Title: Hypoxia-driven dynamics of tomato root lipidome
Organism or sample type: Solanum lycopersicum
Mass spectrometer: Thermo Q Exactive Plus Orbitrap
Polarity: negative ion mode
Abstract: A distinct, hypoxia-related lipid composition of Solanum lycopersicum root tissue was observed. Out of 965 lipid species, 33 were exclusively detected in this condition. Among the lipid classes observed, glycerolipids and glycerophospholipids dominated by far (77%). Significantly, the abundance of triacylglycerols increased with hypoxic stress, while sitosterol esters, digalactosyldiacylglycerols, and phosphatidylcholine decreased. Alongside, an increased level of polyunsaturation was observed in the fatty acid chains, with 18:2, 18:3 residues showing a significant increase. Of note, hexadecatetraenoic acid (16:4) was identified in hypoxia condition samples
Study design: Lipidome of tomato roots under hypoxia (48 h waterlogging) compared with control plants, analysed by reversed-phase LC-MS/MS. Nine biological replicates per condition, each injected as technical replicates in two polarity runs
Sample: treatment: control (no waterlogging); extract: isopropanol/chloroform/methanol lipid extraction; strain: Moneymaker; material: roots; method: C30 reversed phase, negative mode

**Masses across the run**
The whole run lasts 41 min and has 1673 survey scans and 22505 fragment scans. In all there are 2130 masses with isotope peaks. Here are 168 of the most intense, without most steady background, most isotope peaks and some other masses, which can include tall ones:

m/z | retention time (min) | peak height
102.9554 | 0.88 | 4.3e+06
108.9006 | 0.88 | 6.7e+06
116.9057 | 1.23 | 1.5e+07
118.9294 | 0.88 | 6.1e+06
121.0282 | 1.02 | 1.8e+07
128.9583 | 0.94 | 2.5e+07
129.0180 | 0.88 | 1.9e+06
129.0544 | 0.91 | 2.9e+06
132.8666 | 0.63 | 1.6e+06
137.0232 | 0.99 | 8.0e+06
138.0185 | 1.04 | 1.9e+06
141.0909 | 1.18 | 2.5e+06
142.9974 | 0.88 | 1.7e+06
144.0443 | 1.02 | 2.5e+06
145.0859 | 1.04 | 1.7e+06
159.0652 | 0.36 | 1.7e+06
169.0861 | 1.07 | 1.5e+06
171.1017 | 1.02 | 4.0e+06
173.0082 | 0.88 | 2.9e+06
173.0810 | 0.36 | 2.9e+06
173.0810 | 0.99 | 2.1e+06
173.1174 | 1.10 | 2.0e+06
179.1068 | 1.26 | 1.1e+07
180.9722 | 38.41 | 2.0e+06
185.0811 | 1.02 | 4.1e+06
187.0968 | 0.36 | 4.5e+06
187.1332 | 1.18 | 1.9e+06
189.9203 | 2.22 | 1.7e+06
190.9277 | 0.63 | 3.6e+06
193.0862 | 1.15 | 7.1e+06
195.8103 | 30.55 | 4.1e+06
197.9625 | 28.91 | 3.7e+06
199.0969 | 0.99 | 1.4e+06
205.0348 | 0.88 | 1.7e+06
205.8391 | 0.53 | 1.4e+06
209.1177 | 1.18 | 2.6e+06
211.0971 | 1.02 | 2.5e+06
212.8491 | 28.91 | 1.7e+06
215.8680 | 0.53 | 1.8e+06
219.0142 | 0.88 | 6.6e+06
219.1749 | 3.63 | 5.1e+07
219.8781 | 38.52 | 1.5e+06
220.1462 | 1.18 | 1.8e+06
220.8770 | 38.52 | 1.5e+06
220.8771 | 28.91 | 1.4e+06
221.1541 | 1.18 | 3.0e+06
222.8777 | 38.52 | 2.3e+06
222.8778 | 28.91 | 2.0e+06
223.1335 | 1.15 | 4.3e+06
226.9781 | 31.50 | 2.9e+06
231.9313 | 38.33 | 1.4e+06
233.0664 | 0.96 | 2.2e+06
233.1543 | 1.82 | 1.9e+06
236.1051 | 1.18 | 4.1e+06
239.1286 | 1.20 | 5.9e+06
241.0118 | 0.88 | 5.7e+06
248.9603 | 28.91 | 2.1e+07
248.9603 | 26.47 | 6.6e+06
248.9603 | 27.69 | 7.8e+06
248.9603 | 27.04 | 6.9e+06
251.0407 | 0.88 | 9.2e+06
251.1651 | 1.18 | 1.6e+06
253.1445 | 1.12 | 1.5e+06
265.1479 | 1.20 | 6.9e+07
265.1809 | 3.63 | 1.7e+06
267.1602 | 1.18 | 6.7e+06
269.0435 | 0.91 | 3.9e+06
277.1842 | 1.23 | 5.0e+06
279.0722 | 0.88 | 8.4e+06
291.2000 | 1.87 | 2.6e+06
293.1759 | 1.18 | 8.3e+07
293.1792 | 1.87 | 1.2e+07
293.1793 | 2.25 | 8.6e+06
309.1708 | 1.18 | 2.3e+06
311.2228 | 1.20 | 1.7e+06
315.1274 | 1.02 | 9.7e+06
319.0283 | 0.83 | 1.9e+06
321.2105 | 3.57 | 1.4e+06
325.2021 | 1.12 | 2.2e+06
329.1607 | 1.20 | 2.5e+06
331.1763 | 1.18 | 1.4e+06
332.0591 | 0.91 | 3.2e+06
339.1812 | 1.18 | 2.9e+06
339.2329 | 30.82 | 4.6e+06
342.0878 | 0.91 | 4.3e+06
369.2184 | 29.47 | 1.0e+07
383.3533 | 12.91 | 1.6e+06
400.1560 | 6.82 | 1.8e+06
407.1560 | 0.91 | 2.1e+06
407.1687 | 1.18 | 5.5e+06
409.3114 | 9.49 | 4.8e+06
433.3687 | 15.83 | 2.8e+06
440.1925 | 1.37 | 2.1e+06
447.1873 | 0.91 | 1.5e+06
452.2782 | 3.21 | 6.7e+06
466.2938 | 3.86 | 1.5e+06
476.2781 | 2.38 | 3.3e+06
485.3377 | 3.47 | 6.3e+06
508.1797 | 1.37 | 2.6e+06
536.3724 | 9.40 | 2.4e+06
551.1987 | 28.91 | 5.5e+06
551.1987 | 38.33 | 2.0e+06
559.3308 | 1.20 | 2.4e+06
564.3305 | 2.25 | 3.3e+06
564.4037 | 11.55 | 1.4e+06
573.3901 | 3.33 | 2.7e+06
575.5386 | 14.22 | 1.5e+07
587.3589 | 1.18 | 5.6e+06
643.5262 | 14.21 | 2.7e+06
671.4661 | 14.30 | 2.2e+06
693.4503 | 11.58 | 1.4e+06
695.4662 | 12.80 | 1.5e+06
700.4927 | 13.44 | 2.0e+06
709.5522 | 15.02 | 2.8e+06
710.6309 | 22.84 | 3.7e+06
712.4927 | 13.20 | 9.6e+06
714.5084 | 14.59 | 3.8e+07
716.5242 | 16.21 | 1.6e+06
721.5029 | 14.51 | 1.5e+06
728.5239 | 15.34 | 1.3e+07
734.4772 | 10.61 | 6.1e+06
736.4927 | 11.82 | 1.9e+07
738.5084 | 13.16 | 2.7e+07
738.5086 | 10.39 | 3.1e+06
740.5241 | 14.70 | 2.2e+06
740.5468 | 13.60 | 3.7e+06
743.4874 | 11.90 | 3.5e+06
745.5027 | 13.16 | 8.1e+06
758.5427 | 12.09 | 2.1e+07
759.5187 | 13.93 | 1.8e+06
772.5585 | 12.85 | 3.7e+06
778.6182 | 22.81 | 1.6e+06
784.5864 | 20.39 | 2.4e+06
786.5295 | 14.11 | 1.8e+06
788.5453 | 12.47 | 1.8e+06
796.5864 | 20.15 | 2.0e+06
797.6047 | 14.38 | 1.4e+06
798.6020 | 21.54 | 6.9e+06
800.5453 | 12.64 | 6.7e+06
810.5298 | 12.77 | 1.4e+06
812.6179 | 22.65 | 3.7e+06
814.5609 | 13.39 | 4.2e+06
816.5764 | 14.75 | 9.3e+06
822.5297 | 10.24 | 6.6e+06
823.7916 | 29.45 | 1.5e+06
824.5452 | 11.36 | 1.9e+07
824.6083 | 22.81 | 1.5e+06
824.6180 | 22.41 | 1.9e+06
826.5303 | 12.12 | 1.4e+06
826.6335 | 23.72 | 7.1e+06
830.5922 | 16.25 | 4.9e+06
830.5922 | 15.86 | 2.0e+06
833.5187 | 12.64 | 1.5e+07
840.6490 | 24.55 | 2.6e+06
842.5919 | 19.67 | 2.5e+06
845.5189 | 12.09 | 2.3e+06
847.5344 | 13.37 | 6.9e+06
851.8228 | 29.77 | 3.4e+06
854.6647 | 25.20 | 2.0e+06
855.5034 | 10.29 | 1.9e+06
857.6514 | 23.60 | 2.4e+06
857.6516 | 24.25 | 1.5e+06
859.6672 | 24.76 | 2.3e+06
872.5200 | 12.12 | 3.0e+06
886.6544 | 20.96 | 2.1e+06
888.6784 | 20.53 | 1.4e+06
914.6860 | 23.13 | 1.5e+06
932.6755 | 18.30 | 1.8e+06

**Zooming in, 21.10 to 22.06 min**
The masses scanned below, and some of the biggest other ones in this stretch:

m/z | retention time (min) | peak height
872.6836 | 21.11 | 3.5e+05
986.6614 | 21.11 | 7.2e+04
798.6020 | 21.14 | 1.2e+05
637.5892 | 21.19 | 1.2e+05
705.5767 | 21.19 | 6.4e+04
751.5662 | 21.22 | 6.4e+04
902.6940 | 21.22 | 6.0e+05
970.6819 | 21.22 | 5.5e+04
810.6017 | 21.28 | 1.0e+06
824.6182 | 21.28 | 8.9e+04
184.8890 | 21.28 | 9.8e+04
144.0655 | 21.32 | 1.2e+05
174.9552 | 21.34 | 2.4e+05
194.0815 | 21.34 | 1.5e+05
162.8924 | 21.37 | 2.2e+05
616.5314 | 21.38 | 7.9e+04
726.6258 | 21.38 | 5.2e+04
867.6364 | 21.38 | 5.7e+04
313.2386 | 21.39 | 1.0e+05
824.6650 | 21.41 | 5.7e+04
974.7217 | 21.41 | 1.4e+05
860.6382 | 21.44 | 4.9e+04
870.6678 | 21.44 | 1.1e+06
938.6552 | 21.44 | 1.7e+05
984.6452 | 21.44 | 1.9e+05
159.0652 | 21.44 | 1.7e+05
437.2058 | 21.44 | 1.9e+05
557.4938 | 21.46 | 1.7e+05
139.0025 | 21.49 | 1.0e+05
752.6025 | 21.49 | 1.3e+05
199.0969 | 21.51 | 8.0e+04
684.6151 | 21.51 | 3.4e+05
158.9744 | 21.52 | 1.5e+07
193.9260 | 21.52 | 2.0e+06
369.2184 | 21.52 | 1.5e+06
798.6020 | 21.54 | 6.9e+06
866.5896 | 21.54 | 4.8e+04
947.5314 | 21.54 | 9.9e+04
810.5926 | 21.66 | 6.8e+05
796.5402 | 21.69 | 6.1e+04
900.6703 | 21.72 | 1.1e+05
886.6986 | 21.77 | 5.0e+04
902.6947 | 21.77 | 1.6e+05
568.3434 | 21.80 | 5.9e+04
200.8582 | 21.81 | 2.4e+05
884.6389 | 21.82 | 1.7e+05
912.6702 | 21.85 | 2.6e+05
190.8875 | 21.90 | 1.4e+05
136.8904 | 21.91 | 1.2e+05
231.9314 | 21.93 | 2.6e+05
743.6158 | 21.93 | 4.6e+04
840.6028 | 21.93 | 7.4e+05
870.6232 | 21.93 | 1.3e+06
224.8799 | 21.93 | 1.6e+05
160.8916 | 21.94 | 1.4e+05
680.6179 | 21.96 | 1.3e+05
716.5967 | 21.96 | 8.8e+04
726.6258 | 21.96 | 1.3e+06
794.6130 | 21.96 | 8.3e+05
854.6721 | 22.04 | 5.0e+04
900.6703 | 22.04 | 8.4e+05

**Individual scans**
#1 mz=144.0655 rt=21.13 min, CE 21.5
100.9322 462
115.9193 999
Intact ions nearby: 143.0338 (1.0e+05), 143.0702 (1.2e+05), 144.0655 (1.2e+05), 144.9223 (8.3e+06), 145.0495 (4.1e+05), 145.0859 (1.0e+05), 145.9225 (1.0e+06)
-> Likely inorganic or metal-containing ion. Estimated probability 0.80.

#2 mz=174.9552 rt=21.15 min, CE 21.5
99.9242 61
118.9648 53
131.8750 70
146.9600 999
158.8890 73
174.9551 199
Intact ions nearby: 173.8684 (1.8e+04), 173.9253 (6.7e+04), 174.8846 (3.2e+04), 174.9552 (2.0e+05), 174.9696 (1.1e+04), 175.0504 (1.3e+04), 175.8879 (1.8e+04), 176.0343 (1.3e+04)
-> Likely inorganic or metal-containing ion. Estimated probability 0.80.

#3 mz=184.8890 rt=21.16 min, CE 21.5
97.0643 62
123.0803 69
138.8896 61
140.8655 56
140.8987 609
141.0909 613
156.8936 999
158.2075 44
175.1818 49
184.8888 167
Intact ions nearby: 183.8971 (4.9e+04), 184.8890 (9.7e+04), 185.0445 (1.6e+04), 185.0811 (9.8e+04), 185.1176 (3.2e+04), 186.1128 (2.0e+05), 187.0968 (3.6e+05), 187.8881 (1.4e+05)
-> Mass differences fit CO to 156.8936, CO2 to 140.8987. The spectrum may be mixed.

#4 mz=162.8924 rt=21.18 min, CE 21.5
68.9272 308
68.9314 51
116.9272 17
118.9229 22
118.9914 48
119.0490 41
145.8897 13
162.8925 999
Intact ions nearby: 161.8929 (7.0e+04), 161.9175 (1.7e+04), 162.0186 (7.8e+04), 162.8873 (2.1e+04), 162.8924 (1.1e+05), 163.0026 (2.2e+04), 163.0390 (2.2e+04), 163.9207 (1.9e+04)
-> Likely inorganic or metal-containing ion. Estimated probability 0.80.

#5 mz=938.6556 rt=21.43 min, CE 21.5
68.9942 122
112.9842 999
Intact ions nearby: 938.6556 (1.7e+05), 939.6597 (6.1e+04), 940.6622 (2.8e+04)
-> Tentative composition C50H93NNaO13-. Another ion of the same compound would help confirm this.

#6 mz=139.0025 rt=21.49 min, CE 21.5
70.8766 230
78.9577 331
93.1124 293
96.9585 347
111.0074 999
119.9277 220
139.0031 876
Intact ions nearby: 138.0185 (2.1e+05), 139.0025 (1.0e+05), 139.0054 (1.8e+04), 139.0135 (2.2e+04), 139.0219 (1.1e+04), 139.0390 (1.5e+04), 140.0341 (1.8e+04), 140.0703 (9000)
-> Tentative composition C6H3O4-.

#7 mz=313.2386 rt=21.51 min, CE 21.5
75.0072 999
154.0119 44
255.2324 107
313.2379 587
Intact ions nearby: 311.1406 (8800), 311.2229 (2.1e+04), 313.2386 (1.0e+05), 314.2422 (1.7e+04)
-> Likely formula C18H34O4 ([M-H]-, ion C18H33O4-). Some main peaks are unassigned, so the spectrum may be mixed.

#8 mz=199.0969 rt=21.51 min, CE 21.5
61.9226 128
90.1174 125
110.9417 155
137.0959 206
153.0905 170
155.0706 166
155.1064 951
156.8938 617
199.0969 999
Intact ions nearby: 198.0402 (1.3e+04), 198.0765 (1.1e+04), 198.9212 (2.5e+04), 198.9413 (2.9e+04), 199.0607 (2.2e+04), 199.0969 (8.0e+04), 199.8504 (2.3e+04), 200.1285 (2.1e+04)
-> Mass differences fit CO2 to 155.1064. The spectrum may be mixed.

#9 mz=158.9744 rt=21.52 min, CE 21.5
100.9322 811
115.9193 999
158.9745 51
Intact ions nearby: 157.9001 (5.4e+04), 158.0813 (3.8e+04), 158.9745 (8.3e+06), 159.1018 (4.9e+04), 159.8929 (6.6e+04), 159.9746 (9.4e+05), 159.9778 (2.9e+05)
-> Likely inorganic or metal-containing ion. Estimated probability 0.80.

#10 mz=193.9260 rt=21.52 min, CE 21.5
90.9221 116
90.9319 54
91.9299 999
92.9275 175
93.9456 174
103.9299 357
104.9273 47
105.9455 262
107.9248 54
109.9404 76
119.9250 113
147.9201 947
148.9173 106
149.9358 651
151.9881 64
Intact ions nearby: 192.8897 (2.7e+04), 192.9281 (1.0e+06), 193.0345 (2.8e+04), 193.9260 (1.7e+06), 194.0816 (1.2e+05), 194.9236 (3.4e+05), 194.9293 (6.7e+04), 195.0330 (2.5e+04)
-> Likely inorganic or metal-containing ion. Estimated probability 0.80.

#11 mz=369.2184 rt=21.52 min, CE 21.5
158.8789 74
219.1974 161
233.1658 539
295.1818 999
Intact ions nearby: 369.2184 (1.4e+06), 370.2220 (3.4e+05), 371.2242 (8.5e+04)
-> Tentative composition C22H29N2O3-. Estimated probability 0.73.
Peak formulas, by exact mass: 233.1658 C14H21N2O-; 295.1818 C19H23N2O- (loss of C3H6O2)

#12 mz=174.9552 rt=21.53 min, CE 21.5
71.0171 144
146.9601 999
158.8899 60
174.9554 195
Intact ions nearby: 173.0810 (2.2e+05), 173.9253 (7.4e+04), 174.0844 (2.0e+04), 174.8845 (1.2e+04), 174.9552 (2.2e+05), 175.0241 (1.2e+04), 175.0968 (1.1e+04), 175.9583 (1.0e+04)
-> Likely inorganic or metal-containing ion. Estimated probability 0.80.

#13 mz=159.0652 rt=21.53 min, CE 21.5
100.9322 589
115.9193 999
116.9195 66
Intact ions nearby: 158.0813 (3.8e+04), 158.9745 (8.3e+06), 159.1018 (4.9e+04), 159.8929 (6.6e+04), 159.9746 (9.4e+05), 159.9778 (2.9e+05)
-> Likely inorganic or metal-containing ion. Estimated probability 0.80. The spectrum may be mixed.

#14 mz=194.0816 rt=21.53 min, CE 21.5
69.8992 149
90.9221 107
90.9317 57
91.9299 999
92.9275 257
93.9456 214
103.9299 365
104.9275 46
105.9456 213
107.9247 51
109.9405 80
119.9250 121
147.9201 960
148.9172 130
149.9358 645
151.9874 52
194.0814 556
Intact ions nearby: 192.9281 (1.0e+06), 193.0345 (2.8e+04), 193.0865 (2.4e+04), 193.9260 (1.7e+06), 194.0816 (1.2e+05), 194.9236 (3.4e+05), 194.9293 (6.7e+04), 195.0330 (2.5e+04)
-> Likely inorganic or metal-containing ion. Estimated probability 0.80. The spectrum may be mixed.

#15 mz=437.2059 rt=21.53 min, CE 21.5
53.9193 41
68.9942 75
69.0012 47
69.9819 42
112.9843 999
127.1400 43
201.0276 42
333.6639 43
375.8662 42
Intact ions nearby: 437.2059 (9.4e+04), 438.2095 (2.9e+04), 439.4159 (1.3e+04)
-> Tentative composition C23H30N2NaO5-. Another ion of the same compound would help confirm this.

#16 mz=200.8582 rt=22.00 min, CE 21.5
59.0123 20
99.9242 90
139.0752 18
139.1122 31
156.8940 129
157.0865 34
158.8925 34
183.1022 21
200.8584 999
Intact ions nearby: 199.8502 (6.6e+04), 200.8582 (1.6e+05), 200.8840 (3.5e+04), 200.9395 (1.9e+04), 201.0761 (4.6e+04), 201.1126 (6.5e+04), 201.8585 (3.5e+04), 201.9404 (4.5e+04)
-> Likely inorganic or metal-containing ion. Estimated probability 0.80. The spectrum may be mixed.

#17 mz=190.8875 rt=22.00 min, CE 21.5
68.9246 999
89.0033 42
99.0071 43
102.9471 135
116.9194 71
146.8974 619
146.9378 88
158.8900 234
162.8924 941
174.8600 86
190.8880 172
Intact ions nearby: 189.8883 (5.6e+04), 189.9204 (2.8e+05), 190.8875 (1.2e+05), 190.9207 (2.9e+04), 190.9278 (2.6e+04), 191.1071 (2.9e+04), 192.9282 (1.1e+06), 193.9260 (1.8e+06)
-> Likely inorganic or metal-containing ion. Estimated probability 0.80. The spectrum may be mixed.

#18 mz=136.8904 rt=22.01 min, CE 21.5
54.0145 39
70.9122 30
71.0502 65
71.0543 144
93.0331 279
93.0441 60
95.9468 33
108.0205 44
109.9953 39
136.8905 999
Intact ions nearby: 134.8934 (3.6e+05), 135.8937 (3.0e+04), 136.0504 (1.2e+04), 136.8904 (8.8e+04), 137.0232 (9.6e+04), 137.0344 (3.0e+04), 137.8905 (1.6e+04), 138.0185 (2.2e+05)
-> No confident match or formula. The spectrum may be mixed.

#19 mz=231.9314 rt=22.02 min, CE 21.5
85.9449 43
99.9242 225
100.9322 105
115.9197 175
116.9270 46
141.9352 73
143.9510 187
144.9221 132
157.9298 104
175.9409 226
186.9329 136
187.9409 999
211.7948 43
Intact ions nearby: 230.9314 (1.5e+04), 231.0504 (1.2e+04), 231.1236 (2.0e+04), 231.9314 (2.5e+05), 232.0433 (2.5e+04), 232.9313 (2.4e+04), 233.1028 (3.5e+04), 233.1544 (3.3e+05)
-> Likely inorganic or metal-containing ion. Estimated probability 0.80.

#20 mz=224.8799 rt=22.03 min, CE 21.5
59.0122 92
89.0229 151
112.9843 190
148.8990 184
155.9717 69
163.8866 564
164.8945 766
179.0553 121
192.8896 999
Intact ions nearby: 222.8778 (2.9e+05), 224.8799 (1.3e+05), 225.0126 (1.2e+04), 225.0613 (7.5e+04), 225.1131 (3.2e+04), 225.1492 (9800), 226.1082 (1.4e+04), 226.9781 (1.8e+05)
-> Likely inorganic or metal-containing ion. Estimated probability 0.80. The spectrum may be mixed.

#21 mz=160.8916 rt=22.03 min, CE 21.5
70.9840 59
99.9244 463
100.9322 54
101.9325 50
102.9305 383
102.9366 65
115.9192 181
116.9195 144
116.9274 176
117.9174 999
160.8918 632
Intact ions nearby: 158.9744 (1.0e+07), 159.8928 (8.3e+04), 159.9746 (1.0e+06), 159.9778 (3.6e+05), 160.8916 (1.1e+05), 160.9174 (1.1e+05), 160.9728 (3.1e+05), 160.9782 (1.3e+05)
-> Likely inorganic or metal-containing ion. Estimated probability 0.80. The spectrum may be mixed.

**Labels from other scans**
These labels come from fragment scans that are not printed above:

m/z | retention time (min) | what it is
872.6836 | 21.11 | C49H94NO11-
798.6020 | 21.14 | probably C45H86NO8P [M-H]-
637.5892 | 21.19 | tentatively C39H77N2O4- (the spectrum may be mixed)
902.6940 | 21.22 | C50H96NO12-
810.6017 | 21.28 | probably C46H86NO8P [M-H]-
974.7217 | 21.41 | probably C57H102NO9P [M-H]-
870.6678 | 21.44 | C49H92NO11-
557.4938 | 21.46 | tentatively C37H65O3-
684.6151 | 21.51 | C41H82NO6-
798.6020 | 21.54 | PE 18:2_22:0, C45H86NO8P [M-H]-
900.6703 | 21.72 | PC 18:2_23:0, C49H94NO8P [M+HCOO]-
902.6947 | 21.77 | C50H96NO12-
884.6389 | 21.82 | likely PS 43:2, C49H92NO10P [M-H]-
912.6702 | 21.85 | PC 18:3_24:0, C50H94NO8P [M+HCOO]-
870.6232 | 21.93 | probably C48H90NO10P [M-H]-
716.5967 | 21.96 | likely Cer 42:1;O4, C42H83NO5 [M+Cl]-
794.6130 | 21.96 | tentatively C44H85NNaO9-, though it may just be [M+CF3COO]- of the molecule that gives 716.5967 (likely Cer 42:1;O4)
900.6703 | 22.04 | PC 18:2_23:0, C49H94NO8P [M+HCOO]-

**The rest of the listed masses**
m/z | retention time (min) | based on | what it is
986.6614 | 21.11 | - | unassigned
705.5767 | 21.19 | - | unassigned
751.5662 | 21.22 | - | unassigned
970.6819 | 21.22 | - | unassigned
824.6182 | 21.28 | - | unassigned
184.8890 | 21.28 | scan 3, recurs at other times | unassigned (perhaps background, or a peak's tail)
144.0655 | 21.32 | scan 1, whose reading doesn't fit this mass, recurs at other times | unassigned (perhaps background, or a peak's tail)
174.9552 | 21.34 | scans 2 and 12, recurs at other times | probably an inorganic or metal-containing ion (perhaps background, or a peak's tail)
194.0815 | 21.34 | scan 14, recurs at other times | probably an inorganic or metal-containing ion (perhaps background, or a peak's tail)
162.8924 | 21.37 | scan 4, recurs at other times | probably an inorganic or metal-containing ion (perhaps background, or a peak's tail)
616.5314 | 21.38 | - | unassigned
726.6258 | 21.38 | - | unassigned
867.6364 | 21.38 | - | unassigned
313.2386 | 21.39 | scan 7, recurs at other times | probably C18H34O4 [M-H]- (the spectrum may be mixed) (perhaps background, or a peak's tail)
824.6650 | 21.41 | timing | probably [M-H]- of the molecule that gives 870.6678 (C48H91NO9)
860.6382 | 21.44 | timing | probably [M+Cl]- of the molecule that gives 870.6678 (C48H91NO9)
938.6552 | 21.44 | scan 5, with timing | probably [M+HCOO+HCOONa]- of the molecule that gives 870.6678 (C48H91NO9)
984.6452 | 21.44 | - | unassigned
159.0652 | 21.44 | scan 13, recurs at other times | probably an inorganic or metal-containing ion (perhaps background, or a peak's tail)
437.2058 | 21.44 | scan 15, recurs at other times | tentatively C23H30N2NaO5- (perhaps background, or a peak's tail)
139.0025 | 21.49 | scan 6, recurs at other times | tentatively C6H3O4- (perhaps background, or a peak's tail)
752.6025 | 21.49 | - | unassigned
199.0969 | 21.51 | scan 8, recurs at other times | unassigned (perhaps background, or a peak's tail)
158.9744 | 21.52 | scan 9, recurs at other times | probably an inorganic or metal-containing ion (perhaps background, or a peak's tail)
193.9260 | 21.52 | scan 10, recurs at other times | probably an inorganic or metal-containing ion (perhaps background, or a peak's tail)
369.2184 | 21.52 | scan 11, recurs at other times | tentatively C22H29N2O3- (perhaps background, or a peak's tail)
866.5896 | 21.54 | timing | probably [M-H+HCOONa]- of the molecule that gives 798.6020 (PE 18:2_22:0)
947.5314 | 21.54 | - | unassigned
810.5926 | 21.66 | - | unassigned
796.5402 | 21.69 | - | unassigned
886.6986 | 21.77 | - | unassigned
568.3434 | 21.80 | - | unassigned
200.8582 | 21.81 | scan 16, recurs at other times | probably an inorganic or metal-containing ion (perhaps background, or a peak's tail)
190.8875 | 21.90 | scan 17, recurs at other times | probably an inorganic or metal-containing ion (perhaps background, or a peak's tail)
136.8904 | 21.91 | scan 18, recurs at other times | unassigned (perhaps background, or a peak's tail)
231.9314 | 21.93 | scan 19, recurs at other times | probably an inorganic or metal-containing ion (perhaps background, or a peak's tail)
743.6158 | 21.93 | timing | probably [M+NO3]- of the molecule that gives 716.5967 (likely Cer 42:1;O4)
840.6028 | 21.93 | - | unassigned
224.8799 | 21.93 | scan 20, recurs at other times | probably an inorganic or metal-containing ion (perhaps background, or a peak's tail)
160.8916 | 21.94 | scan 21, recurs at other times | probably an inorganic or metal-containing ion (perhaps background, or a peak's tail)
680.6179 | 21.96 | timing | probably [M-H]- of the molecule that gives 716.5967 (likely Cer 42:1;O4)
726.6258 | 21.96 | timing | probably [M+HCOO]- of the molecule that gives 716.5967 (likely Cer 42:1;O4)
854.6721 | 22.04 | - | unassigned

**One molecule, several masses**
- At 21.44 min, 4 masses probably come from one molecule, C48H91NO9: 870.6678 [M+HCOO]-, 824.6650 [M-H]-, 860.6382 [M+Cl]- and 938.6552 [M+HCOO+HCOONa]-.
- At 21.54 min, 2 masses probably come from one molecule, PE 18:2_22:0 (C45H86NO8P): 798.6020 [M-H]- and 866.5896 [M-H+HCOONa]-.
- At 21.96 min, 4 masses probably come from one molecule, likely Cer 42:1;O4 (C42H83NO5): 716.5967 [M+Cl]-, 680.6179 [M-H]-, 726.6258 [M+HCOO]- and 743.6158 [M+NO3]-.